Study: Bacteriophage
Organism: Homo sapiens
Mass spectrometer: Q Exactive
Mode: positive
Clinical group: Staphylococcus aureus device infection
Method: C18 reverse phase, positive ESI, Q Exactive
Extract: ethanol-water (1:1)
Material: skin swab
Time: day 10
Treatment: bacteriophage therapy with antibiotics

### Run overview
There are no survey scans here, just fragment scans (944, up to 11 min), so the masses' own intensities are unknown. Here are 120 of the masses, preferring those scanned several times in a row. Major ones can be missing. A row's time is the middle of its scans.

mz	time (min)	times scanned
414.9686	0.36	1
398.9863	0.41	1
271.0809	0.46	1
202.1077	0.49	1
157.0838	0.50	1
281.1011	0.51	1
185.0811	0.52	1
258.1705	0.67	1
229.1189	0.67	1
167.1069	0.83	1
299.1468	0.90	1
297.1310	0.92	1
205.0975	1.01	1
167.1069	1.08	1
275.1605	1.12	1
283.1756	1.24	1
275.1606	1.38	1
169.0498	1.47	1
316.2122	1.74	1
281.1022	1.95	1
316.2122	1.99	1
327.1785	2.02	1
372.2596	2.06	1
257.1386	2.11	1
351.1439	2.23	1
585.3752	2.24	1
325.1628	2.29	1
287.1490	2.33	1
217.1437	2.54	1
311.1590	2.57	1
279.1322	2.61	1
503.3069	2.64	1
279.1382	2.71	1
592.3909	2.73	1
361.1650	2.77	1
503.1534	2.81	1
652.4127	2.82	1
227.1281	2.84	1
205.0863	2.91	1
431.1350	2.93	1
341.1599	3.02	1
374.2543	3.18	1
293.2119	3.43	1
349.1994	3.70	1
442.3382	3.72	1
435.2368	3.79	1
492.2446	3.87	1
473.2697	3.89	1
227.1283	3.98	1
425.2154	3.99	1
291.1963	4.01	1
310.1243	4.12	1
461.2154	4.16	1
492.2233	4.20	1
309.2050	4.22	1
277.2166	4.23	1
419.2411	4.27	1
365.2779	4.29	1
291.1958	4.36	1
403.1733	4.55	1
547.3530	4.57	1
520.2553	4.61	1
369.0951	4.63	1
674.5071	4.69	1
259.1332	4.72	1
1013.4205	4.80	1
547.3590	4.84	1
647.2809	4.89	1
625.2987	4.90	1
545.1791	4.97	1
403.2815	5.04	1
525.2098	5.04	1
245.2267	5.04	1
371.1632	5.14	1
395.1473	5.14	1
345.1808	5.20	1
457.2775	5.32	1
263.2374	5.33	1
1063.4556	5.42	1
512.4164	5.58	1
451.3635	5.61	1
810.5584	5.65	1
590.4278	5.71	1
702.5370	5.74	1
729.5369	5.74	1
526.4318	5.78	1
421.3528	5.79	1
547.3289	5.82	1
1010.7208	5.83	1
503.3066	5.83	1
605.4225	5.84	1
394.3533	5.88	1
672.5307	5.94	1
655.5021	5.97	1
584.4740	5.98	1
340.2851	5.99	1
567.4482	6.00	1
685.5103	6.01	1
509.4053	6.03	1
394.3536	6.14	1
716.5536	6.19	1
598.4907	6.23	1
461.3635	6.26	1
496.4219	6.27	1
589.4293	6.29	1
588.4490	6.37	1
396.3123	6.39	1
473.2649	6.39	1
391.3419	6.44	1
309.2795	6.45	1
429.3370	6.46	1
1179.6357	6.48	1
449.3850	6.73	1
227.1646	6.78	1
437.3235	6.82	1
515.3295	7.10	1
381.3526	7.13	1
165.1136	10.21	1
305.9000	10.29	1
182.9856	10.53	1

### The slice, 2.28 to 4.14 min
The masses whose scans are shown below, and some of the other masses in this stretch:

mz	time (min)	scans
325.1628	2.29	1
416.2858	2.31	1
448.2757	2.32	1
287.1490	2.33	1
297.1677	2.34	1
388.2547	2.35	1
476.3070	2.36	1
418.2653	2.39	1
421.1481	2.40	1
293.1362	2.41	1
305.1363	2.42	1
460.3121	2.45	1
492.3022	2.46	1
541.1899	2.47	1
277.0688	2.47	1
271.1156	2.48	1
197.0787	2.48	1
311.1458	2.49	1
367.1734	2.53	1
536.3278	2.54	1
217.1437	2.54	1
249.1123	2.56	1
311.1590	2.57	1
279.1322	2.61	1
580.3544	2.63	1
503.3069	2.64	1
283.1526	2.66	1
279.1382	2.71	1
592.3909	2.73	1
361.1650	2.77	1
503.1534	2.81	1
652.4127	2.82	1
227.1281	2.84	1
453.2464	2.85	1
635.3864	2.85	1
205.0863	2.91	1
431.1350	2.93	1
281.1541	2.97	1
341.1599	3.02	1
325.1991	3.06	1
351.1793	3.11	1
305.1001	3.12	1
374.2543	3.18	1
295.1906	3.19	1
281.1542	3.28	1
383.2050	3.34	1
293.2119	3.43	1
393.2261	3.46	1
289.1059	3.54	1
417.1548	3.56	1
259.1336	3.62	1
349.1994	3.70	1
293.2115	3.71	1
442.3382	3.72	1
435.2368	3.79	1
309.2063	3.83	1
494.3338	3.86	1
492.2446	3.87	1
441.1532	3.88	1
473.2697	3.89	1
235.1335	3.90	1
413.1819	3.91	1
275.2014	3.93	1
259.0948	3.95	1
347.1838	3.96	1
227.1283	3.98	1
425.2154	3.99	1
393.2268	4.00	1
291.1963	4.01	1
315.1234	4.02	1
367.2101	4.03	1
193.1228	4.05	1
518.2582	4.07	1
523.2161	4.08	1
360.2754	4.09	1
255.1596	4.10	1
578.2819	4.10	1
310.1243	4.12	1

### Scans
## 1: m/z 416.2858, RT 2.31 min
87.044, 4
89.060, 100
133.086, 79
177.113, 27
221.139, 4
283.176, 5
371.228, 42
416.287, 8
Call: C18H42NO9+; most likely C18H38O9 as [M+NH4]+. No structure assigned. Class: Organooxygen compounds.
Chance of each structure for C18H38O9 [M+NH4]+:
  3,6,9,12,15,18,21,24-octaoxahexacosan-1-ol, CCOCCOCCOCCOCCOCCOCCOCCOCCO (0.41)
  something else (0.59)
Peak formulas, by exact mass:
  416.287 precursor
  371.228 C16H35O9+ loss of C2H7N
  283.176 C12H27O7+ loss of C6H15NO2
  221.139 C10H21O5+
  177.113 C8H17O4+
  133.086 C6H13O3+
  89.060 C4H9O2+

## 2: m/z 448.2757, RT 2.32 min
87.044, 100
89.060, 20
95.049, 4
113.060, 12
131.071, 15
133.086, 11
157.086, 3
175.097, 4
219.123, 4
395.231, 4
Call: Tentative composition C18H42NO11+.
Peak formulas, by exact mass:
  219.123 C10H19O5+
  175.097 C8H15O4+
  133.086 C6H13O3+
  131.071 C6H11O3+
  113.060 C6H9O2+
  89.060 C4H9O2+
  87.044 C4H7O2+

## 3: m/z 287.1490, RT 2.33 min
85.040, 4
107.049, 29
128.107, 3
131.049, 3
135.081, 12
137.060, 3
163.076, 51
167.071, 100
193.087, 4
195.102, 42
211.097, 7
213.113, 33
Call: Tentatively COc1cc(CCCO)cc(OC)c1OC(CO)CO (C14H22O6, [M+H]+). Class: Benzene and substituted derivatives.
Chance of each structure for C14H22O6 [M+H]+:
  COc1cc(CCCO)cc(OC)c1OC(CO)CO (0.68)
  something else (0.32)
Peak formulas, by exact mass:
  213.113 C11H17O4+ loss of C3H6O2
  211.097 C11H15O4+ loss of C3H8O2
  195.102 C11H15O3+ loss of C3H8O3
  193.087 C11H13O3+
  167.071 C9H11O3+ loss of C5H12O3
  135.081 C9H11O+ loss of C5H12O5
  107.049 C7H7O+ loss of C7H16O5

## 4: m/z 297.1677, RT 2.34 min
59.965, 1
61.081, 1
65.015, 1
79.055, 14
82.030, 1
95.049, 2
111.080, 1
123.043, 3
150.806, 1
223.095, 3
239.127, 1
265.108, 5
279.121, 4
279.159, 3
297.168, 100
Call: Fragments with one fitting formula: 95.049 C6H7O+, 79.055 C6H7+.

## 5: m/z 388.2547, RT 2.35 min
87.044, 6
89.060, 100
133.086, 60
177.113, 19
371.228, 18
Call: Likely Octaethylene glycol, OCCOCCOCCOCCOCCOCCOCCOCCO (C16H34O9, [M+NH4]+). Class: Organooxygen compounds.
Chance of each structure for C16H34O9 [M+NH4]+:
  Octaethylene glycol, OCCOCCOCCOCCOCCOCCOCCOCCO (0.90)
  something else (0.10)
Peak formulas, by exact mass:
  371.228 C16H35O9+ loss of NH3
  177.113 C8H17O4+ (piece *CCOCCOCCOCCO)
  133.086 C6H13O3+ (piece *CCOCCOCCO)
  89.060 C4H9O2+ (piece *CCOCCO)
  87.044 C4H7O2+

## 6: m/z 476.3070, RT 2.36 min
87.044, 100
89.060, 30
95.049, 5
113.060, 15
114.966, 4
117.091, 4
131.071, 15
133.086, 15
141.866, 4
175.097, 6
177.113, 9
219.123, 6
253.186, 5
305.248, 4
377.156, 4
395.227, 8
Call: Likely decaethylene glycol, OCCOCCOCCOCCOCCOCCOCCOCCOCCOCCO (C20H42O11, [M+NH4]+). Class: Organooxygen compounds.
Chance of each structure for C20H42O11 [M+NH4]+:
  decaethylene glycol, OCCOCCOCCOCCOCCOCCOCCOCCOCCOCCO (0.73)
  COC(COCCOCCOCCOCCOCCOCCOCCOCCO)OC (0.03)
  something else (0.24)
Peak formulas, by exact mass:
  395.227 C18H35O9+
  219.123 C10H19O5+
  177.113 C8H17O4+ (piece *CCOCCOCCOCCO)
  175.097 C8H15O4+
  133.086 C6H13O3+ (piece *CCOCCOCCO)
  131.071 C6H11O3+
  117.091 C6H13O2+
  113.060 C6H9O2+
  95.049 C6H7O+
  89.060 C4H9O2+ (piece *CCOCCO)
  87.044 C4H7O2+

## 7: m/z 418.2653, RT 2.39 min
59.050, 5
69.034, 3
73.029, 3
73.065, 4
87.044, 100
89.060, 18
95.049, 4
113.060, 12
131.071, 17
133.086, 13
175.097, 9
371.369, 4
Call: Tentatively COC(O)COCCOCCOCCOCCOCCOCCOCCO or a related isomer (C17H36O10, [M+NH4]+).
Chance of each structure for C17H36O10 [M+NH4]+:
  COC(O)COCCOCCOCCOCCOCCOCCOCCO (0.17)
  something else (0.83)
Peak formulas, by exact mass:
  175.097 C8H15O4+
  133.086 C6H13O3+
  131.071 C6H11O3+
  113.060 C6H9O2+
  95.049 C6H7O+
  89.060 C4H9O2+
  87.044 C4H7O2+
  59.050 C3H7O+

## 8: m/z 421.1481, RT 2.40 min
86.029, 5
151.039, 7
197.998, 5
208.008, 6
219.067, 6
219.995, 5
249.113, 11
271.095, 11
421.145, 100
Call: Tentative composition C19H26NaO9+. This scan alone may not settle the call.
Peak formulas, by exact mass:
  421.145 precursor
  271.095 C14H16NaO4+ loss of C5H10O5
  249.113 C14H17O4+ loss of C5H9NaO5
  151.039 C8H7O3+

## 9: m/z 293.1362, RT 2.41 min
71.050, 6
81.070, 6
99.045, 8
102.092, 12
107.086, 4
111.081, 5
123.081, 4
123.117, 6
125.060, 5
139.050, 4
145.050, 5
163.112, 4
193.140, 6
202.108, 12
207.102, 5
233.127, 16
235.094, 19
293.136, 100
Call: C14H22NaO5+; most likely C14H22O5 as [M+Na]+. No structure assigned. This scan alone may not settle the call.
Peak formulas, by exact mass:
  293.136 precursor
  235.094 C11H16NaO4+ loss of C3H6O
  207.102 C12H15O3+
  163.112 C11H15O+ loss of C3H7NaO4
  145.050 C6H9O4+ loss of C8H13NaO
  125.060 C7H9O2+ loss of C7H13NaO3
  123.117 C9H15+ loss of C5H7NaO5
  123.081 C8H11O+ loss of C6H11NaO4
  111.081 C7H11O+ loss of C7H11NaO4
  107.086 C8H11+ loss of C6H11NaO5
  99.045 C5H7O2+ loss of C9H15NaO3
  81.070 C6H9+
  71.050 C4H7O+

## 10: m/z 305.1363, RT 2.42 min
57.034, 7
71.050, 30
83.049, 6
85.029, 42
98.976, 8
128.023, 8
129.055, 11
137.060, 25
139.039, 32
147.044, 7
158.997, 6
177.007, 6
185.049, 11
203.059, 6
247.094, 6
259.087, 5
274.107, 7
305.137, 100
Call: C15H22NaO5+; most likely C15H22O5 as [M+Na]+. No structure assigned.
Peak formulas, by exact mass:
  305.137 precursor
  247.094 C12H16NaO4+ loss of C3H6O
  147.044 C9H7O2+
  139.039 C7H7O3+ loss of C8H15NaO2
  137.060 C8H9O2+ loss of C7H13NaO3
  129.055 C6H9O3+ loss of C9H13NaO2
  128.023 C7H5NaO+•
  85.029 C4H5O2+
  83.049 C5H7O+
  71.050 C4H7O+
  57.034 C3H5O+

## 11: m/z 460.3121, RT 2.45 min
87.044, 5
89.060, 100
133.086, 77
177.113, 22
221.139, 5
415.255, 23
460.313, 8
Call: Tentatively PEG-10EO, CCOCCOCCOCCOCCOCCOCCOCCOCCOCCO (C20H42O10, [M+NH4]+). Class: Organooxygen compounds.
Chance of each structure for C20H42O10 [M+NH4]+:
  PEG-10EO, CCOCCOCCOCCOCCOCCOCCOCCOCCOCCO (0.55)
  something else (0.45)
Peak formulas, by exact mass:
  460.313 precursor
  415.255 C18H39O10+ loss of C2H7N
  221.139 C10H21O5+
  177.113 C8H17O4+
  133.086 C6H13O3+
  89.060 C4H9O2+
  87.044 C4H7O2+

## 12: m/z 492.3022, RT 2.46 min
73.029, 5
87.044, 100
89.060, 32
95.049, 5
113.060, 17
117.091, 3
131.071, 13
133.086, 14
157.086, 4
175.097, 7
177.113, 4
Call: Tentatively OCCOCCOCCOCCOCCOOCCOCCOCCOCCOCCO or a related isomer (C20H42O12, [M+NH4]+). Class: Organooxygen compounds.
Chance of each structure for C20H42O12 [M+NH4]+:
  OCCOCCOCCOCCOCCOOCCOCCOCCOCCOCCO (0.20)
  something else (0.80)
Peak formulas, by exact mass:
  177.113 C8H17O4+
  175.097 C8H15O4+
  133.086 C6H13O3+
  131.071 C6H11O3+
  113.060 C6H9O2+
  95.049 C6H7O+
  89.060 C4H9O2+
  87.044 C4H7O2+
  73.029 C3H5O2+

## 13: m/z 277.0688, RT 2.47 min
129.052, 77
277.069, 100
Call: Tentatively 2-[2-(2-hydroxyethoxy)ethoxycarbonyl]benzoic acid, O=C(O)c1ccccc1C(=O)OCCOCCO (C12H14O6, [M+Na]+). Class: Benzene and substituted derivatives.
Chance of each structure for C12H14O6 [M+Na]+:
  2-[2-(2-hydroxyethoxy)ethoxycarbonyl]benzoic acid, O=C(O)c1ccccc1C(=O)OCCOCCO (0.62)
  something else (0.38)
Peak formulas, by exact mass:
  277.069 precursor
  129.052 C4H10NaO3+ loss of C8H4O3

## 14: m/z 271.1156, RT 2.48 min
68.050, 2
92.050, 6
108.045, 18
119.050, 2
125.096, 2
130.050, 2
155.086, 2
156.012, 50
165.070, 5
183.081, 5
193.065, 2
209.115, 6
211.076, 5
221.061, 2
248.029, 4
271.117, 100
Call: Tentative composition C11H20NaO6+. The call may need more than this one scan.

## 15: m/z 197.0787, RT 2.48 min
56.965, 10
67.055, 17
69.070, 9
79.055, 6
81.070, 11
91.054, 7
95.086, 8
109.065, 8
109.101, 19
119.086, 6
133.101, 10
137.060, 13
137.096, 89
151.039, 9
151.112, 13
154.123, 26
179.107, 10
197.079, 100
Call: Tentative composition C8H14NaO4+.

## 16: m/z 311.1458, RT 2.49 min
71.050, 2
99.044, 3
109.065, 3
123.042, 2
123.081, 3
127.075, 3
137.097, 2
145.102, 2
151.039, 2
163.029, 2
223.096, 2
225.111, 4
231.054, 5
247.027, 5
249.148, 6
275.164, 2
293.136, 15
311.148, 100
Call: Tentative composition C14H24NaO6+. This scan alone may not settle the call.
Peak formulas, by exact mass:
  311.148 precursor
  293.136 C14H22NaO5+ loss of H2O
  249.148 C13H22NaO3+ loss of CH2O3
  151.039 C8H7O3+
  145.102 C11H13+
  137.097 C9H13O+ loss of C5H11NaO5
  127.075 C7H11O2+ loss of C7H13NaO4
  123.081 C8H11O+ loss of C6H13NaO5
  123.042 C5H8NaO2+ loss of C9H16O4
  109.065 C7H9O+
  99.044 C5H7O2+
  71.050 C4H7O+

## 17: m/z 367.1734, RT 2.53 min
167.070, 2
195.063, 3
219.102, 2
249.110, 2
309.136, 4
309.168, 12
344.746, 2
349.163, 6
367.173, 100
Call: Tentative composition C17H28NaO7+.
Chance of each structure for C17H28O7 [M+Na]+:
  Monic acid A, CC(=CC(=O)O)CC1OCC(CC2OC2C(C)C(C)O)C(O)C1O (0.43)
  something else (0.57)
Peak formulas, by exact mass:
  367.173 precursor
  349.163 C17H26NaO6+ loss of H2O
  309.168 C15H26NaO5+ loss of C2H2O2
  249.110 C12H18NaO4+ loss of C5H10O3
  195.063 C8H12NaO4+ loss of C9H16O3

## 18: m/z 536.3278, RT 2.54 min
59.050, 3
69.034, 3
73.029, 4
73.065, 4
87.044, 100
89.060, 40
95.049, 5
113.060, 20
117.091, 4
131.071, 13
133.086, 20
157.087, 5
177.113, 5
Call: C22H50NO13+; most likely C22H46O13 as [M+NH4]+. No structure assigned. Class: Organooxygen compounds.
Peak formulas, by exact mass:
  177.113 C8H17O4+
  157.087 C8H13O3+
  133.086 C6H13O3+
  131.071 C6H11O3+
  113.060 C6H9O2+
  95.049 C6H7O+
  89.060 C4H9O2+
  87.044 C4H7O2+
  73.065 C4H9O+
  73.029 C3H5O2+

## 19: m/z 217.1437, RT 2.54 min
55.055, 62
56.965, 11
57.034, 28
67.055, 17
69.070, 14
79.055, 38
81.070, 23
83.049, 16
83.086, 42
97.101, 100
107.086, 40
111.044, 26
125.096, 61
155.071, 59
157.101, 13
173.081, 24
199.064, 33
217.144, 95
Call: Tentatively the lipid MG 8:0;O (C11H22O5, [M+H-H2O]+).
Peak formulas, by exact mass:
  217.144 precursor
  173.081 C8H13O4+ loss of C3H8
  155.071 C8H11O3+
  125.096 C8H13O+ loss of C3H8O3
  111.044 C6H7O2+
  107.086 C8H11+
  97.101 C7H13+ loss of C4H8O4
  83.086 C6H11+ loss of C5H10O4
  83.049 C5H7O+ loss of C6H14O3
  81.070 C6H9+ loss of C5H12O4
  79.055 C6H7+
  69.070 C5H9+ loss of C6H12O4
  67.055 C5H7+ loss of C6H14O4
  57.034 C3H5O+ loss of C8H16O3
  55.055 C4H7+ loss of C7H14O4

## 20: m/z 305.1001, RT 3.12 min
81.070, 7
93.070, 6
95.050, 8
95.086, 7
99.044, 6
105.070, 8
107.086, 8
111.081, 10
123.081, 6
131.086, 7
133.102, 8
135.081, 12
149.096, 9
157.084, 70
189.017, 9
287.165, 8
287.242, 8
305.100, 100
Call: C14H18NaO6+; most likely C14H18O6 as [M+Na]+. No structure assigned. Class: Benzene and substituted derivatives.
Peak formulas, by exact mass:
  305.100 precursor
  189.017 C8H6NaO4+ loss of C6H12O2
  157.084 C6H14NaO3+ loss of C8H4O3
  149.096 C10H13O+ loss of C4H5NaO5
  135.081 C9H11O+ loss of C5H7NaO5
  133.102 C10H13+ loss of C4H5NaO6
  131.086 C10H11+ loss of C4H7NaO6
  123.081 C8H11O+ loss of C6H7NaO5
  111.081 C7H11O+ loss of C7H7NaO5
  107.086 C8H11+ loss of C6H7NaO6
  105.070 C8H9+
  99.044 C5H7O2+
  95.086 C7H11+
  95.050 C6H7O+
  93.070 C7H9+
  81.070 C6H9+

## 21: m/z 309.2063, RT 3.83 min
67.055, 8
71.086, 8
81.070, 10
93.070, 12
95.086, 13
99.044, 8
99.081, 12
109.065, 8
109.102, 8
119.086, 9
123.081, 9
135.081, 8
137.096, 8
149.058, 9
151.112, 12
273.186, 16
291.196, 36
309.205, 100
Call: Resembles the [M+H]+ spectrum of FA 18:3;O (m/z 295.2268); the precursor differs by +O -H2. 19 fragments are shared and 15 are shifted. So [M+H]+ of C18H28O4. The scaffold is a hypothesis.
Peak formulas, by exact mass:
  309.205 precursor
  291.196 C18H27O3+ loss of H2O
  273.186 C18H25O2+ loss of 2 H2O
  151.112 C10H15O+ loss of C8H14O3
  137.096 C9H13O+ loss of C9H16O3
  135.081 C9H11O+ loss of C9H18O3
  123.081 C8H11O+ loss of C10H18O3
  119.086 C9H11+ loss of C9H18O4
  109.102 C8H13+
  109.065 C7H9O+
  99.081 C6H11O+
  95.086 C7H11+
  93.070 C7H9+
  81.070 C6H9+
  71.086 C5H11+
  67.055 C5H7+

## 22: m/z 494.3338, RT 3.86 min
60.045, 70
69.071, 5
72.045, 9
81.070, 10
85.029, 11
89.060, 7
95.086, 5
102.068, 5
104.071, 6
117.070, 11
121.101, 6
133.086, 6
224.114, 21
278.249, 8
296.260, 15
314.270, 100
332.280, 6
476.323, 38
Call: C24H48NO9+; most likely C24H47NO9 as [M+H]+. No structure assigned.
Peak formulas, by exact mass:
  476.323 C24H46NO8+ loss of H2O
  332.280 C18H38NO4+ loss of C6H10O5
  314.270 C18H36NO3+ loss of C6H12O6
  224.114 C8H18NO6+
  133.086 C6H13O3+
  121.101 C9H13+
  117.070 C9H9+
  104.071 C4H10NO2+
  95.086 C7H11+
  89.060 C4H9O2+
  85.029 C4H5O2+
  81.070 C6H9+
  72.045 C3H6NO+
  69.071 C5H9+
  60.045 C2H6NO+

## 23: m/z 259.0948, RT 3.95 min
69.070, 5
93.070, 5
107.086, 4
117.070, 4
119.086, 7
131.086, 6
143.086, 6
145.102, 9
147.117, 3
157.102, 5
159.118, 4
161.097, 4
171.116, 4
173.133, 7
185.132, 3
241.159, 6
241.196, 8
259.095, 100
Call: Composition C13H16NaO4+; not identified further. Another ion of the same compound would help confirm this.
Peak formulas, by exact mass:
  259.095 precursor
  161.097 C11H13O+ loss of C2H3NaO3
  157.102 C12H13+ loss of CH3NaO4
  147.117 C11H15+ loss of C2HNaO4
  145.102 C11H13+ loss of C2H3NaO4
  143.086 C11H11+ loss of C2H5NaO4
  131.086 C10H11+ loss of C3H5NaO4
  119.086 C9H11+ loss of C4H5NaO4
  117.070 C9H9+ loss of C4H7NaO4
  107.086 C8H11+ loss of C5H5NaO4
  93.070 C7H9+ loss of C6H7NaO4
  69.070 C5H9+ loss of C8H7NaO4

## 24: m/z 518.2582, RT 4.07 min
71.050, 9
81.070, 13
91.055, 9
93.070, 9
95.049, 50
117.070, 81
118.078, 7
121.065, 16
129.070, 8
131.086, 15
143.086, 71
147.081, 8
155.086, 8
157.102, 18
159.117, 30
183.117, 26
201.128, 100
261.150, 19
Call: C24H40NO11+; most likely C24H36O11 as [M+NH4]+. No structure assigned.
Peak formulas, by exact mass:
  261.150 C16H21O3+
  201.128 C14H17O+
  183.117 C14H15+
  159.117 C12H15+
  157.102 C12H13+
  155.086 C12H11+
  147.081 C10H11O+
  143.086 C11H11+
  131.086 C10H11+
  129.070 C10H9+
  121.065 C8H9O+
  117.070 C9H9+
  95.049 C6H7O+
  93.070 C7H9+
  91.055 C7H7+
  81.070 C6H9+
  71.050 C4H7O+

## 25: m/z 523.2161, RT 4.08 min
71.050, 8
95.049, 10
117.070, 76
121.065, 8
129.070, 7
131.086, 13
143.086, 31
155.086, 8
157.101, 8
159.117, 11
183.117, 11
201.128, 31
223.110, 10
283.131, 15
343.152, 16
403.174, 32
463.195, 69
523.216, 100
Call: C24H36NaO11+; most likely C24H36O11 as [M+Na]+. No structure assigned.
Peak formulas, by exact mass:
  523.216 precursor
  463.195 C22H32NaO9+ loss of C2H4O2
  403.174 C20H28NaO7+ loss of C4H8O4
  343.152 C18H24NaO5+ loss of C6H12O6
  283.131 C16H20NaO3+
  223.110 C14H16NaO+
  201.128 C14H17O+
  183.117 C14H15+
  159.117 C12H15+
  157.101 C12H13+
  155.086 C12H11+
  143.086 C11H11+
  131.086 C10H11+
  129.070 C10H9+
  121.065 C8H9O+
  117.070 C9H9+
  95.049 C6H7O+
  71.050 C4H7O+

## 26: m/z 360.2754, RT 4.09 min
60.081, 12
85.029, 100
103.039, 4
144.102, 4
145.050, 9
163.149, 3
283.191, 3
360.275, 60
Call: Fragments are those of a acylcarnitine. Mass fits CAR 12:0;O, C19H37NO5, as [M+H]+.
Peak formulas, by exact mass:
  360.275 precursor
  145.050 C6H9O4+
  103.039 C4H7O3+
  85.029 C4H5O2+
  60.081 C3H10N+

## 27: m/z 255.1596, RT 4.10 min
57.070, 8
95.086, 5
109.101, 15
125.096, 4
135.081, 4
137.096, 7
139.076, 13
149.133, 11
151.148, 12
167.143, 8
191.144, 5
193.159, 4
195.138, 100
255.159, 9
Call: Composition C14H23O4+; not identified further.
Peak formulas, by exact mass:
  255.159 precursor
  195.138 C12H19O2+ loss of C2H4O2
  191.144 C13H19O+ loss of CH2O2 + H2O
  167.143 C11H19O+ loss of C3H4O3
  151.148 C11H19+ loss of C3H4O4
  149.133 C11H17+ loss of C3H6O4
  139.076 C8H11O2+ loss of C6H12O2
  137.096 C9H13O+ loss of C5H10O3
  135.081 C9H11O+ loss of C5H12O3
  125.096 C8H13O+ loss of C6H10O3
  109.101 C8H13+ loss of C6H10O4
  95.086 C7H11+ loss of C7H12O4
  57.070 C4H9+ loss of C10H14O4

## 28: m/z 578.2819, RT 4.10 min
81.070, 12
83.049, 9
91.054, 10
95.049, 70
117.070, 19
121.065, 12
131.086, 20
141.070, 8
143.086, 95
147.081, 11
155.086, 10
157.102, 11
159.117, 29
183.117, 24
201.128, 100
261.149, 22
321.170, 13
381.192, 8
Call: C26H44NO13+; most likely C26H40O13 as [M+NH4]+. No structure assigned.
Peak formulas, by exact mass:
  381.192 C20H29O7+ loss of C6H15NO6
  321.170 C18H25O5+
  261.149 C16H21O3+
  201.128 C14H17O+
  183.117 C14H15+
  159.117 C12H15+
  157.102 C12H13+
  155.086 C12H11+
  147.081 C10H11O+
  143.086 C11H11+
  141.070 C11H9+
  131.086 C10H11+
  121.065 C8H9O+
  117.070 C9H9+
  95.049 C6H7O+
  91.054 C7H7+
  83.049 C5H7O+
  81.070 C6H9+

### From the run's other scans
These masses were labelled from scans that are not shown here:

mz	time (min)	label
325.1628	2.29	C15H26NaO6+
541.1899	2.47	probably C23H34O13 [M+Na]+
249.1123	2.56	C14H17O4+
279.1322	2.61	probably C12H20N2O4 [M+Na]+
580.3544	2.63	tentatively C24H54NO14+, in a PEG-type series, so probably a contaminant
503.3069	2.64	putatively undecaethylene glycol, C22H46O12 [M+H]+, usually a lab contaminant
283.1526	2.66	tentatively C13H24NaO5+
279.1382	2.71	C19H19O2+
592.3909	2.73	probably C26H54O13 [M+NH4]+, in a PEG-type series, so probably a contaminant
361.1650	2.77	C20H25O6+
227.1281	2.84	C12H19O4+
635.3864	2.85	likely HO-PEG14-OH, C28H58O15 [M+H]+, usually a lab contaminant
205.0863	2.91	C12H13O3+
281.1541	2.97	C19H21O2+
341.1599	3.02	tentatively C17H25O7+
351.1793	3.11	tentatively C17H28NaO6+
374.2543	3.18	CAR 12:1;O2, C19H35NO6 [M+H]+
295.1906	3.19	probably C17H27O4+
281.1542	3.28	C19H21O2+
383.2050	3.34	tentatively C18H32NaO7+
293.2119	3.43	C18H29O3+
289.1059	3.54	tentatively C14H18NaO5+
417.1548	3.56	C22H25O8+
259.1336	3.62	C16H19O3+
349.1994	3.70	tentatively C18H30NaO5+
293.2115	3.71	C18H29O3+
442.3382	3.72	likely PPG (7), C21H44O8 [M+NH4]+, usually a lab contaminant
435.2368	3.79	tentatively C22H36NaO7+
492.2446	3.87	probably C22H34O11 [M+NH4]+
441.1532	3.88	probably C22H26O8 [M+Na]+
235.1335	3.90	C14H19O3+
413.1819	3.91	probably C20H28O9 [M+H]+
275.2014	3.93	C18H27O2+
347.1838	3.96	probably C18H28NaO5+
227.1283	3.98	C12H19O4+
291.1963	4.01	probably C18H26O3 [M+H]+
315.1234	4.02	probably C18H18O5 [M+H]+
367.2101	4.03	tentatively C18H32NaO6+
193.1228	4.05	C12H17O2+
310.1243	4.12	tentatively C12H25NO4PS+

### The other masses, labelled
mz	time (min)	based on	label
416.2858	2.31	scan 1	probably C18H38O9 [M+NH4]+, in a PEG-type series, so probably a contaminant
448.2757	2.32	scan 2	tentatively C18H42NO11+, in a PEG-type series, so probably a contaminant
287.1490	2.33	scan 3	tentatively COc1cc(CCCO)cc(OC)c1OC(CO)CO, C14H22O6 [M+H]+
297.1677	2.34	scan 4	unlabelled
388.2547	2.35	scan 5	likely Octaethylene glycol, C16H34O9 [M+NH4]+, usually a lab contaminant
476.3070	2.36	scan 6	likely decaethylene glycol, C20H42O11 [M+NH4]+, usually a lab contaminant
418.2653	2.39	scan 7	tentatively COC(O)COCCOCCOCCOCCOCCOCCOCCO or an isomer, C17H36O10 [M+NH4]+, usually a lab contaminant
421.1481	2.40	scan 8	tentatively C19H26NaO9+
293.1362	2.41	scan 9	probably C14H22O5 [M+Na]+
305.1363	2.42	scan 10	probably C15H22O5 [M+Na]+
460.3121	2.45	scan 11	tentatively PEG-10EO, C20H42O10 [M+NH4]+, usually a lab contaminant
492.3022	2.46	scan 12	tentatively OCCOCCOCCOCCOCCOOCCOCCOCCOCCOCCO or an isomer, C20H42O12 [M+NH4]+, usually a lab contaminant
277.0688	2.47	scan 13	tentatively 2-[2-(2-hydroxyethoxy)ethoxycarbonyl]benzoic acid, C12H14O6 [M+Na]+, usually a lab contaminant
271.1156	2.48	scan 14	tentatively C11H20NaO6+
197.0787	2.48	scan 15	tentatively C8H14NaO4+
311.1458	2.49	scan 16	tentatively C14H24NaO6+
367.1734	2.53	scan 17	tentatively C17H28NaO7+
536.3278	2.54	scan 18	probably C22H46O13 [M+NH4]+, in a PEG-type series, so probably a contaminant
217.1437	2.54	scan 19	tentatively MG 8:0;O, C11H22O5 [M+H-H2O]+
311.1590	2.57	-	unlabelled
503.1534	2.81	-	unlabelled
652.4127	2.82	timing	probably [M+NH4]+ of the molecule that gives 635.3864 (likely HO-PEG14-OH), usually a lab contaminant
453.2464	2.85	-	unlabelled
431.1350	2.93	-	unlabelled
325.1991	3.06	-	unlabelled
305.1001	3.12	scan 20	probably C14H18O6 [M+Na]+
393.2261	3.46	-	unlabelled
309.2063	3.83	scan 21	probably C18H28O4 [M+H]+
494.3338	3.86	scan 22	probably C24H47NO9 [M+H]+
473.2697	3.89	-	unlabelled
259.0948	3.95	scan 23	probably C13H16NaO4+
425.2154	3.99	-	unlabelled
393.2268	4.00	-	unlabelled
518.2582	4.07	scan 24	probably C24H36O11 [M+NH4]+
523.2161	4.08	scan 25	probably C24H36O11 [M+Na]+
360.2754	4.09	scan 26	CAR 12:0;O, C19H37NO5 [M+H]+
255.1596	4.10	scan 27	C14H23O4+
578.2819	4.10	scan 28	probably C26H40O13 [M+NH4]+

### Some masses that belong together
- At 2.85 min, 2 masses probably come from one molecule, likely HO-PEG14-OH (C28H58O15), usually a lab contaminant: 635.3864 [M+H]+ and 652.4127 [M+NH4]+.